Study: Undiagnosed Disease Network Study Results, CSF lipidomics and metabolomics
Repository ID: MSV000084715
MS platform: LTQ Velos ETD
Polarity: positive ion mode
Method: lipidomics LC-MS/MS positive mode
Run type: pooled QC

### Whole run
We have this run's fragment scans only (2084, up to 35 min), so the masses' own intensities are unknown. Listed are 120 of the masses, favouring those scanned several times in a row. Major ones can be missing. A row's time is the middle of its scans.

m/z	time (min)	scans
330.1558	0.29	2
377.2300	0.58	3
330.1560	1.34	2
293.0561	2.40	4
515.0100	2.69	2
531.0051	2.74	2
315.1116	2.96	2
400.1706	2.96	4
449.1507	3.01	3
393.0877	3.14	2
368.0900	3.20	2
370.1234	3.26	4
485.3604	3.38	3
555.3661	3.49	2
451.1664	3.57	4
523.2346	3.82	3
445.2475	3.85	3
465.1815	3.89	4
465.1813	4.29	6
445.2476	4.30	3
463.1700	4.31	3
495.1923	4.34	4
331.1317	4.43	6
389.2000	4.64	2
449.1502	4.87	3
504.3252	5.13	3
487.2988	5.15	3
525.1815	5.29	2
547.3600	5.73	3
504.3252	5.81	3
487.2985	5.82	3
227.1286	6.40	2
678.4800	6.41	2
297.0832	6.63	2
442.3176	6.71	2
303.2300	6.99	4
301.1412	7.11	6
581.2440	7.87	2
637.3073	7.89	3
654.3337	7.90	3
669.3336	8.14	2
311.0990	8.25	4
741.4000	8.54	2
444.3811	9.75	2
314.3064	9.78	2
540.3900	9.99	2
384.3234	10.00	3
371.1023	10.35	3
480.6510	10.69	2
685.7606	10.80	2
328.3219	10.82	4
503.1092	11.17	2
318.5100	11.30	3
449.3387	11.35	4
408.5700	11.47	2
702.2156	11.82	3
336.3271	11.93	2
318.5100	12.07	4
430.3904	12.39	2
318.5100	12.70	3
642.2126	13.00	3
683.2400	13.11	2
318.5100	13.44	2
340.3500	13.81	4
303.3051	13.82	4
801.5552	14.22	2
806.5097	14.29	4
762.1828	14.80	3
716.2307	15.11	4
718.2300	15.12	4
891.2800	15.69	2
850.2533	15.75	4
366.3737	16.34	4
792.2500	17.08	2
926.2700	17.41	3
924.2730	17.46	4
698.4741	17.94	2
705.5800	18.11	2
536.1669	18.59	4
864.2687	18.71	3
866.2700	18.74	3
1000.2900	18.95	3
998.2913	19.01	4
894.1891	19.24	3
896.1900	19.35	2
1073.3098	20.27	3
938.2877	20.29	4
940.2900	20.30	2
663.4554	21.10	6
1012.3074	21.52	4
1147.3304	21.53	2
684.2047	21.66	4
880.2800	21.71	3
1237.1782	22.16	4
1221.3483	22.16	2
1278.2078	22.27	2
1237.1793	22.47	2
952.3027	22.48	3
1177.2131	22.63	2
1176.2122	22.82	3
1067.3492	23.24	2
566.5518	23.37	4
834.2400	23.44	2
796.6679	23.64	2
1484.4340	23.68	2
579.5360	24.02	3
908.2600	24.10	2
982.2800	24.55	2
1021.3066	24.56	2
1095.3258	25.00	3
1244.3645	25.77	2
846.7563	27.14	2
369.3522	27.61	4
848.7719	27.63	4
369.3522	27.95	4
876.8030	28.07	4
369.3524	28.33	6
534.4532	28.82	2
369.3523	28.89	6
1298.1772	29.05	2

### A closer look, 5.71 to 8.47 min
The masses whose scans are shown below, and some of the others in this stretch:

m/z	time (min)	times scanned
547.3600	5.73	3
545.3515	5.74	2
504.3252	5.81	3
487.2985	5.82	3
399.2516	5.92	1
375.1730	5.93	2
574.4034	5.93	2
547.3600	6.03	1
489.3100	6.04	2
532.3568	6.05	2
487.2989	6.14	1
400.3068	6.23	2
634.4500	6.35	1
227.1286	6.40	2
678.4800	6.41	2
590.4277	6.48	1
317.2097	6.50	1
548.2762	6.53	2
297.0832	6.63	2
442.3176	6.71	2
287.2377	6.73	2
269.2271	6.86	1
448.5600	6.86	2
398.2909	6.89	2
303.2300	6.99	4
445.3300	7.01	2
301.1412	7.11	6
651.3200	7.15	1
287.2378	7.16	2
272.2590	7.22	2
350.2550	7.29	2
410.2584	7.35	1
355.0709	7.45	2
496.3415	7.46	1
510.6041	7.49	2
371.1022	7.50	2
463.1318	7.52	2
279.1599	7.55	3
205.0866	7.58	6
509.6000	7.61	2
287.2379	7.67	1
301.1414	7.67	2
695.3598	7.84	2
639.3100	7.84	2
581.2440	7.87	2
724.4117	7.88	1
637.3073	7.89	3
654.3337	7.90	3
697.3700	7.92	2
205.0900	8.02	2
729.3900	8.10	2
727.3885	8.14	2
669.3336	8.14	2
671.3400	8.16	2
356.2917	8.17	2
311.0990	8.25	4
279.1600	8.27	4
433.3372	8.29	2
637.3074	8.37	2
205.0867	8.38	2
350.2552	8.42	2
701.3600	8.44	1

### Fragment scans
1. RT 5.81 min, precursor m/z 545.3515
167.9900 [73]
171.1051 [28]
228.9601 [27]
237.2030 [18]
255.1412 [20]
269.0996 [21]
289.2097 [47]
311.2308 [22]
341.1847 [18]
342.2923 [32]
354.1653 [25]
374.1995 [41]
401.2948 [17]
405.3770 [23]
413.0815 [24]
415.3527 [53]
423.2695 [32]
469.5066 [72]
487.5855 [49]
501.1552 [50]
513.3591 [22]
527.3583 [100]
Ion formula probably C31H50N2O4P+. Another ion of the same compound would help confirm this.

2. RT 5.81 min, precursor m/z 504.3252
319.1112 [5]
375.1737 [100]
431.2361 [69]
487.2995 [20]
Ion formula probably C29H47NO4P+.
Possible structures for C29H43O4P [M+NH4]+ (probability):
  CC(C)(C)c1cc2c(c(C(C)(C)C)c1)OP(=O)(O)Oc1c(cc(C(C)(C)C)cc1C(C)(C)C)C2 (0.47)
  something else (0.53)
Peaks:
  487.2995 C29H44O4P+ (NH3 lost)
  431.2361 C25H36O4P+ (C4H11N lost)
  375.1737 C21H28O4P+
  319.1112 C17H20O4P+

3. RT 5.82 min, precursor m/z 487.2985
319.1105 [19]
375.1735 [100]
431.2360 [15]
[M+H]+ of C29H43O4P; best candidate, uncertain: CC(C)(C)c1cc2c(c(C(C)(C)C)c1)OP(=O)(O)Oc1c(cc(C(C)(C)C)cc1C(C)(C)C)C2. Class: Organic phosphoric acids and derivatives.
Possible structures for C29H43O4P [M+H]+ (probability):
  CC(C)(C)c1cc2c(c(C(C)(C)C)c1)OP(=O)(O)Oc1c(cc(C(C)(C)C)cc1C(C)(C)C)C2 (0.54)
  CC(C)(C)c1ccc2c(C(C)(C)C)c1Cc1c(C(C)(C)C)ccc(c1C(C)(C)C)OP(=O)(O)O2 (0.04)
  COP1(=O)Oc2c(cc(C(C)(C)C)cc2C(C)(C)C)-c2cc(C(C)(C)C)cc(C(C)(C)C)c2O1 (0.04)
  CC(C)(C)c1cc2c(c(C(C)(C)C)c1)Cc1c(cc(C(C)(C)C)cc1C(C)(C)C)OP(=O)(O)O2 (0.04)
  something else (0.34)
Peaks:
  431.2360 C25H36O4P+ (C4H8 lost)
  375.1735 C21H28O4P+
  319.1105 C17H20O4P+

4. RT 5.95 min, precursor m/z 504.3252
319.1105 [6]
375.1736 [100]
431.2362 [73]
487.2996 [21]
Comes out with scan 3, and the two masses fit one molecule, C29H43O4P, as [M+H]+ there and [M+NH4]+ here. So this ion is probably C29H47NO4P+.
Possible structures for C29H43O4P [M+NH4]+ (probability):
  CC(C)(C)c1cc2c(c(C(C)(C)C)c1)OP(=O)(O)Oc1c(cc(C(C)(C)C)cc1C(C)(C)C)C2 (0.47)
  something else (0.53)
Peaks:
  487.2996 C29H44O4P+ (NH3 lost)
  431.2362 C25H36O4P+ (C4H11N lost)
  375.1736 C21H28O4P+
  319.1105 C17H20O4P+

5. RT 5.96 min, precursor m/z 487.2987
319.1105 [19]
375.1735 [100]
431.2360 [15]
[M+H]+ of C29H43O4P; best candidate, uncertain: CC(C)(C)c1cc2c(c(C(C)(C)C)c1)OP(=O)(O)Oc1c(cc(C(C)(C)C)cc1C(C)(C)C)C2. Class: Organic phosphoric acids and derivatives.
Possible structures for C29H43O4P [M+H]+ (probability):
  CC(C)(C)c1cc2c(c(C(C)(C)C)c1)OP(=O)(O)Oc1c(cc(C(C)(C)C)cc1C(C)(C)C)C2 (0.54)
  CC(C)(C)c1ccc2c(C(C)(C)C)c1Cc1c(C(C)(C)C)ccc(c1C(C)(C)C)OP(=O)(O)O2 (0.04)
  COP1(=O)Oc2c(cc(C(C)(C)C)cc2C(C)(C)C)-c2cc(C(C)(C)C)cc(C(C)(C)C)c2O1 (0.04)
  CC(C)(C)c1cc2c(c(C(C)(C)C)c1)Cc1c(cc(C(C)(C)C)cc1C(C)(C)C)OP(=O)(O)O2 (0.04)
  something else (0.34)
Peaks:
  431.2360 C25H36O4P+ (C4H8 lost)
  375.1735 C21H28O4P+
  319.1105 C17H20O4P+

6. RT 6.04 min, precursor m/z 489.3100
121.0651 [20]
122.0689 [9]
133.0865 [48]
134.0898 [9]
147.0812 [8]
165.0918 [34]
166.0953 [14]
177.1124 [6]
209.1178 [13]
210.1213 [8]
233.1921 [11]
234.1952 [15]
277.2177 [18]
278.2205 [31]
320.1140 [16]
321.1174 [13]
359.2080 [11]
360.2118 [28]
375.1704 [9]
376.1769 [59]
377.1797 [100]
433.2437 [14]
Small ions: 165.0918 C10H13O2+, 133.0865 C6H13O3+, 121.0651 C8H9O+. Possible markers: 133.0865 (polyethylene glycol unit).

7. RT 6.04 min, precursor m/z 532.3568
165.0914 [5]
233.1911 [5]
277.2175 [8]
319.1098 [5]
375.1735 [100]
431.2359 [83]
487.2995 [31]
Precursor loses C2H7N to 487.2995. Ranked ion formulas (unconfirmed): C31H51NO4P+ 0.37.

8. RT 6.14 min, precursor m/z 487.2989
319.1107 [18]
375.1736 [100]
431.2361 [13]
[M+H]+ of C29H43O4P; best candidate, uncertain: CC(C)(C)c1cc2c(c(C(C)(C)C)c1)OP(=O)(O)Oc1c(cc(C(C)(C)C)cc1C(C)(C)C)C2. Class: Organic phosphoric acids and derivatives.
Possible structures for C29H43O4P [M+H]+ (probability):
  CC(C)(C)c1cc2c(c(C(C)(C)C)c1)OP(=O)(O)Oc1c(cc(C(C)(C)C)cc1C(C)(C)C)C2 (0.54)
  CC(C)(C)c1ccc2c(C(C)(C)C)c1Cc1c(C(C)(C)C)ccc(c1C(C)(C)C)OP(=O)(O)O2 (0.04)
  COP1(=O)Oc2c(cc(C(C)(C)C)cc2C(C)(C)C)-c2cc(C(C)(C)C)cc(C(C)(C)C)c2O1 (0.04)
  CC(C)(C)c1cc2c(c(C(C)(C)C)c1)Cc1c(cc(C(C)(C)C)cc1C(C)(C)C)OP(=O)(O)O2 (0.04)
  something else (0.34)
Peaks:
  431.2361 C25H36O4P+ (C4H8 lost)
  375.1736 C21H28O4P+
  319.1107 C17H20O4P+

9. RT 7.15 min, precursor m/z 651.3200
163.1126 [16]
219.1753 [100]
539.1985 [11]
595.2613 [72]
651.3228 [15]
Ranked ion formulas (unconfirmed): C28H52NaO15+ 0.52. The first would be C28H52O15 as [M+Na]+. Assuming C28H52NaO15+: peaks explained: 595.2613 C24H44NaO15+, 539.1985 C20H36NaO15+, 219.1753 C15H23O+, 163.1126 C11H15O+.

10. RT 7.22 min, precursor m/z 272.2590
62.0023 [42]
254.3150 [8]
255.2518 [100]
Composition C16H34NO2+; not identified further. Some main peaks are unassigned, so the spectrum may be mixed.

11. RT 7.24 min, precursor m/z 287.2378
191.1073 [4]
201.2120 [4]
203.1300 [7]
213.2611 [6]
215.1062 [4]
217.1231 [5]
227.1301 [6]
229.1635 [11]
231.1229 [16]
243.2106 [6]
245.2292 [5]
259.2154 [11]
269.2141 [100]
Composition C20H31O+; not identified further. A better scan would help confirm this. Some main peaks are unassigned, so the spectrum may be mixed.

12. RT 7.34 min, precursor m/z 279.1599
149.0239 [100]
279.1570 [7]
[M+H]+ of C16H22O4; a weak lead is Dibutyl phthalate, CCCCOC(=O)c1ccccc1C(=O)OCCCC or something close to it. Class: Benzene and substituted derivatives.
Peaks:
  279.1570 precursor
  149.0239 C8H5O3+

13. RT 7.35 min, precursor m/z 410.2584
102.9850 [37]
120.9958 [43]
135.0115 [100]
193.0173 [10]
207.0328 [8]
Ion formula probably C19H40NO6S+.
Possible structures for C19H36O6S [M+NH4]+ (probability):
  CCCCCCCCCCCCOC(=O)CCS(=O)(=O)CCC(=O)OC (in silico) (0.15)
  something else (0.85)
Peaks:
  207.0328 C7H11O5S+
  193.0173 C6H9O5S+
  135.0115 C4H7O3S+
  120.9958 C3H5O3S+
  102.9850 C3H3O2S+

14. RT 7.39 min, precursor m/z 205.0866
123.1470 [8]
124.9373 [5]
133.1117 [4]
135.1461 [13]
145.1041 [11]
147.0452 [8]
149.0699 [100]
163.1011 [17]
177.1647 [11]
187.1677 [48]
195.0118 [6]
Composition C12H13O3+; not identified further. A better scan would help confirm this. Some main peaks are unassigned, so the spectrum may be mixed.

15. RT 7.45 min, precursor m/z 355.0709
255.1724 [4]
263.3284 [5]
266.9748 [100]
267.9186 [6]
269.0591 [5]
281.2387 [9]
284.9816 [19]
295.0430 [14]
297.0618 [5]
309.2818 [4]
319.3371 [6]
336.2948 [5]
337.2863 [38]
Reads as siloxane background ion. A better scan would help confirm this.

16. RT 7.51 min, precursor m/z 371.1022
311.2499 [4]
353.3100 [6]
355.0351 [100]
Reads as siloxane background ion. A better scan would help confirm this.

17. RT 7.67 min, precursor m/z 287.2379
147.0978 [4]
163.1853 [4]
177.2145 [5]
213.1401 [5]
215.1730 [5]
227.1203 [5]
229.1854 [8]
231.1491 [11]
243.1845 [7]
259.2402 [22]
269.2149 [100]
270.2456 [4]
Ion formula probably C20H31O+. A better scan would help confirm this. Some main peaks are unassigned, so the spectrum may be mixed.

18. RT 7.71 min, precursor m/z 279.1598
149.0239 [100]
Ion C16H23O4+, likely [M+H]+ of C16H22O4; structure open. Class: Benzene and substituted derivatives. A better scan would help confirm this.
Peaks:
  149.0239 C8H5O3+

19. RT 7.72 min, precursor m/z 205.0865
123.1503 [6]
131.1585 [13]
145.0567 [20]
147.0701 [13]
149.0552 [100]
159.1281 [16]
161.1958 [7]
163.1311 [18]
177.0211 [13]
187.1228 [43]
Ion formula probably C12H13O3+. A better scan would help confirm this. Some main peaks are unassigned, so the spectrum may be mixed.

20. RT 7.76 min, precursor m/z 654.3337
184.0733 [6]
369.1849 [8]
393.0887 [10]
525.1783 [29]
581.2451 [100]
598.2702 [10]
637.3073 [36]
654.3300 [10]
Ion formula probably C33H54NO8P2+.
Possible structures for C33H50O8P2 [M+NH4]+ (probability):
  CC(C)(C)c1ccc(OP2(=O)OCC3(CO2)COP(=O)(Oc2ccc(C(C)(C)C)cc2C(C)(C)C)OC3)c(C(C)(C)C)c1 (0.33)
  something else (0.67)
Peaks:
  654.3300 precursor
  637.3073 C33H51O8P2+ (NH3 lost)
  598.2702 C29H46NO8P2+ (C4H8 lost)
  581.2451 C29H43O8P2+ (C4H11N lost)
  393.0887 C15H23O8P2+
  369.1849 C19H30O5P+
  184.0733 C5H15NO4P+

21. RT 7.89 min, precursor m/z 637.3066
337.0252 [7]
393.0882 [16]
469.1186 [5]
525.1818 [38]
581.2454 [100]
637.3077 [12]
Ion formula probably C33H51O8P2+. Another ion of the same compound would help confirm this.
Peaks:
  637.3077 precursor
  581.2454 C29H43O8P2+ (C4H8 lost)
  525.1818 C25H35O8P2+
  469.1186 C21H27O8P2+
  393.0882 C15H23O8P2+
  337.0252 C11H15O8P2+

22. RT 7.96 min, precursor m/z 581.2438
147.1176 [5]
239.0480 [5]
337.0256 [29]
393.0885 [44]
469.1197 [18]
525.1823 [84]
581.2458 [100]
Precursor loses C4H8 to 525.1823. Small ions: 147.1176 C11H15+. Ranked ion formulas (unconfirmed): C23H42NaO15+ 0.17; C29H43O8P2+ 0.14.

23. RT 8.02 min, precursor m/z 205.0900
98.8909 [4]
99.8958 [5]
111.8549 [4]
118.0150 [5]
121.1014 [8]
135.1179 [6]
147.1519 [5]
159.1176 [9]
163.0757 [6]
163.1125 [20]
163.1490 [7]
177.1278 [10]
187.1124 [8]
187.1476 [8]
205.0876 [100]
No confident match or formula.

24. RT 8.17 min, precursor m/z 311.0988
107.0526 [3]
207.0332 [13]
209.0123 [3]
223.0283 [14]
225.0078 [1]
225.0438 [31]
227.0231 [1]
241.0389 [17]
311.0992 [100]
Reads as siloxane background ion.

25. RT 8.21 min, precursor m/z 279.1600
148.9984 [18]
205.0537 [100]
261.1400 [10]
Composition C16H23O4+; not identified further. A better scan would help confirm this. Some main peaks are unassigned, so the spectrum may be mixed.

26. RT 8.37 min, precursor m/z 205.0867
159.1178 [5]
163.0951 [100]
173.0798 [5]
Ion formula probably C12H13O3+. A better scan would help confirm this.

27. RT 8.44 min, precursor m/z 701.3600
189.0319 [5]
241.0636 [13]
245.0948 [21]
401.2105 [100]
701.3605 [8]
Ion formula probably C35H59O10P2+.
Peaks:
  701.3605 precursor
  401.2105 C20H34O6P+
  245.0948 C11H18O4P+
  241.0636 C11H14O4P+
  189.0319 C7H10O4P+

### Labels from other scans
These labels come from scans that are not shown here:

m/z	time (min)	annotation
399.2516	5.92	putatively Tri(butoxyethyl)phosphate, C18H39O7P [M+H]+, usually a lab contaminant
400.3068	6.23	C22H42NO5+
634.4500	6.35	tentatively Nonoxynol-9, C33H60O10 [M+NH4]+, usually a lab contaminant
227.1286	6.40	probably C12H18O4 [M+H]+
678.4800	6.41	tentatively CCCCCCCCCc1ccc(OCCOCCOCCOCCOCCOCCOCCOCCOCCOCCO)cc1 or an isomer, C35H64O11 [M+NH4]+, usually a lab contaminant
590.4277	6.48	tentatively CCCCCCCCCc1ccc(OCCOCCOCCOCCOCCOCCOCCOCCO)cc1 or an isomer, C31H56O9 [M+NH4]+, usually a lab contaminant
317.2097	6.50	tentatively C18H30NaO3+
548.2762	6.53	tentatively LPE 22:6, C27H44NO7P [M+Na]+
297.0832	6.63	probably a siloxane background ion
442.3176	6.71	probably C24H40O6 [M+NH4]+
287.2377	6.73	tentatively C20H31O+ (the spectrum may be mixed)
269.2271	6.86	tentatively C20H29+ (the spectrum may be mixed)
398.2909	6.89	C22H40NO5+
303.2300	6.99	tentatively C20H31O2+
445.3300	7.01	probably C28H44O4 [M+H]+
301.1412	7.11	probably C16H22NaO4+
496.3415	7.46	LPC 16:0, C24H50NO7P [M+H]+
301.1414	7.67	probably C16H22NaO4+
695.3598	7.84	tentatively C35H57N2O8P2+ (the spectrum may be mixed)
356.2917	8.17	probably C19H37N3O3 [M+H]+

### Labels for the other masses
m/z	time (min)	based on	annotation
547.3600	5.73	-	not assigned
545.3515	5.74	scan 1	tentatively C31H50N2O4P+
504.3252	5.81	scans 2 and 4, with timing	probably [M+NH4]+ of the molecule that gives 487.2985 (C29H43O4P), usually a lab contaminant
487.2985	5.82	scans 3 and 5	tentatively CC(C)(C)c1cc2c(c(C(C)(C)C)c1)OP(=O)(O)Oc1c(cc(C(C)(C)C)cc1C(C)(C)C)C2, C29H43O4P [M+H]+, usually a lab contaminant
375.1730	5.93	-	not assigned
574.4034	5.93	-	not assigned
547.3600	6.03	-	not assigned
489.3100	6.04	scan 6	not assigned
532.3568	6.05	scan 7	not assigned
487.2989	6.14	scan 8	tentatively CC(C)(C)c1cc2c(c(C(C)(C)C)c1)OP(=O)(O)Oc1c(cc(C(C)(C)C)cc1C(C)(C)C)C2, C29H43O4P [M+H]+, usually a lab contaminant
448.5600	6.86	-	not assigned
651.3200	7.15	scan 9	not assigned
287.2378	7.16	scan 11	probably C20H31O+ (the spectrum may be mixed)
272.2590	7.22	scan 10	probably C16H34NO2+ (the spectrum may be mixed)
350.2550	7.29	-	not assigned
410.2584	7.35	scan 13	tentatively C19H40NO6S+
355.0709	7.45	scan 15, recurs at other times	probably a siloxane background ion (perhaps background, or a peak's tail)
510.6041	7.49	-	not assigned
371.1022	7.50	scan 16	probably a siloxane background ion
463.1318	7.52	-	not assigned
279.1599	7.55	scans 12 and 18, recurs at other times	tentatively Dibutyl phthalate or an isomer, C16H22O4 [M+H]+, usually a lab contaminant (perhaps background, or a peak's tail)
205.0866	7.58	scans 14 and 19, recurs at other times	probably C12H13O3+ (the spectrum may be mixed) (perhaps background, or a peak's tail)
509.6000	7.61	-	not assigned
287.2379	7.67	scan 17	tentatively C20H31O+ (the spectrum may be mixed)
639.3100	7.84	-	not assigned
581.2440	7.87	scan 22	not assigned
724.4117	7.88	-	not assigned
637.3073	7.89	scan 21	tentatively C33H51O8P2+
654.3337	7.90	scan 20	tentatively C33H54NO8P2+
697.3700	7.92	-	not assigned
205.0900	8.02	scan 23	not assigned
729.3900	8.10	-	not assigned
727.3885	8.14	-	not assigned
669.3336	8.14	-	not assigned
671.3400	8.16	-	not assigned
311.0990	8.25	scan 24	probably a siloxane background ion
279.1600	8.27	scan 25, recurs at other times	probably C16H23O4+ (the spectrum may be mixed) (perhaps background, or a peak's tail)
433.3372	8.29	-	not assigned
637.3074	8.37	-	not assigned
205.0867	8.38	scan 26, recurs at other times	tentatively C12H13O3+ (perhaps background, or a peak's tail)
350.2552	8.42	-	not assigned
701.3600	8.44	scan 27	tentatively C35H59O10P2+

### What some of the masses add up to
- At 5.82 min, 2 masses probably come from one molecule, tentatively CC(C)(C)c1cc2c(c(C(C)(C)C)c1)OP(=O)(O)Oc1c(cc(C(C)(C)C)cc1C(C)(C)C)C2 (C29H43O4P), usually a lab contaminant: 487.2985 [M+H]+ and 504.3252 [M+NH4]+.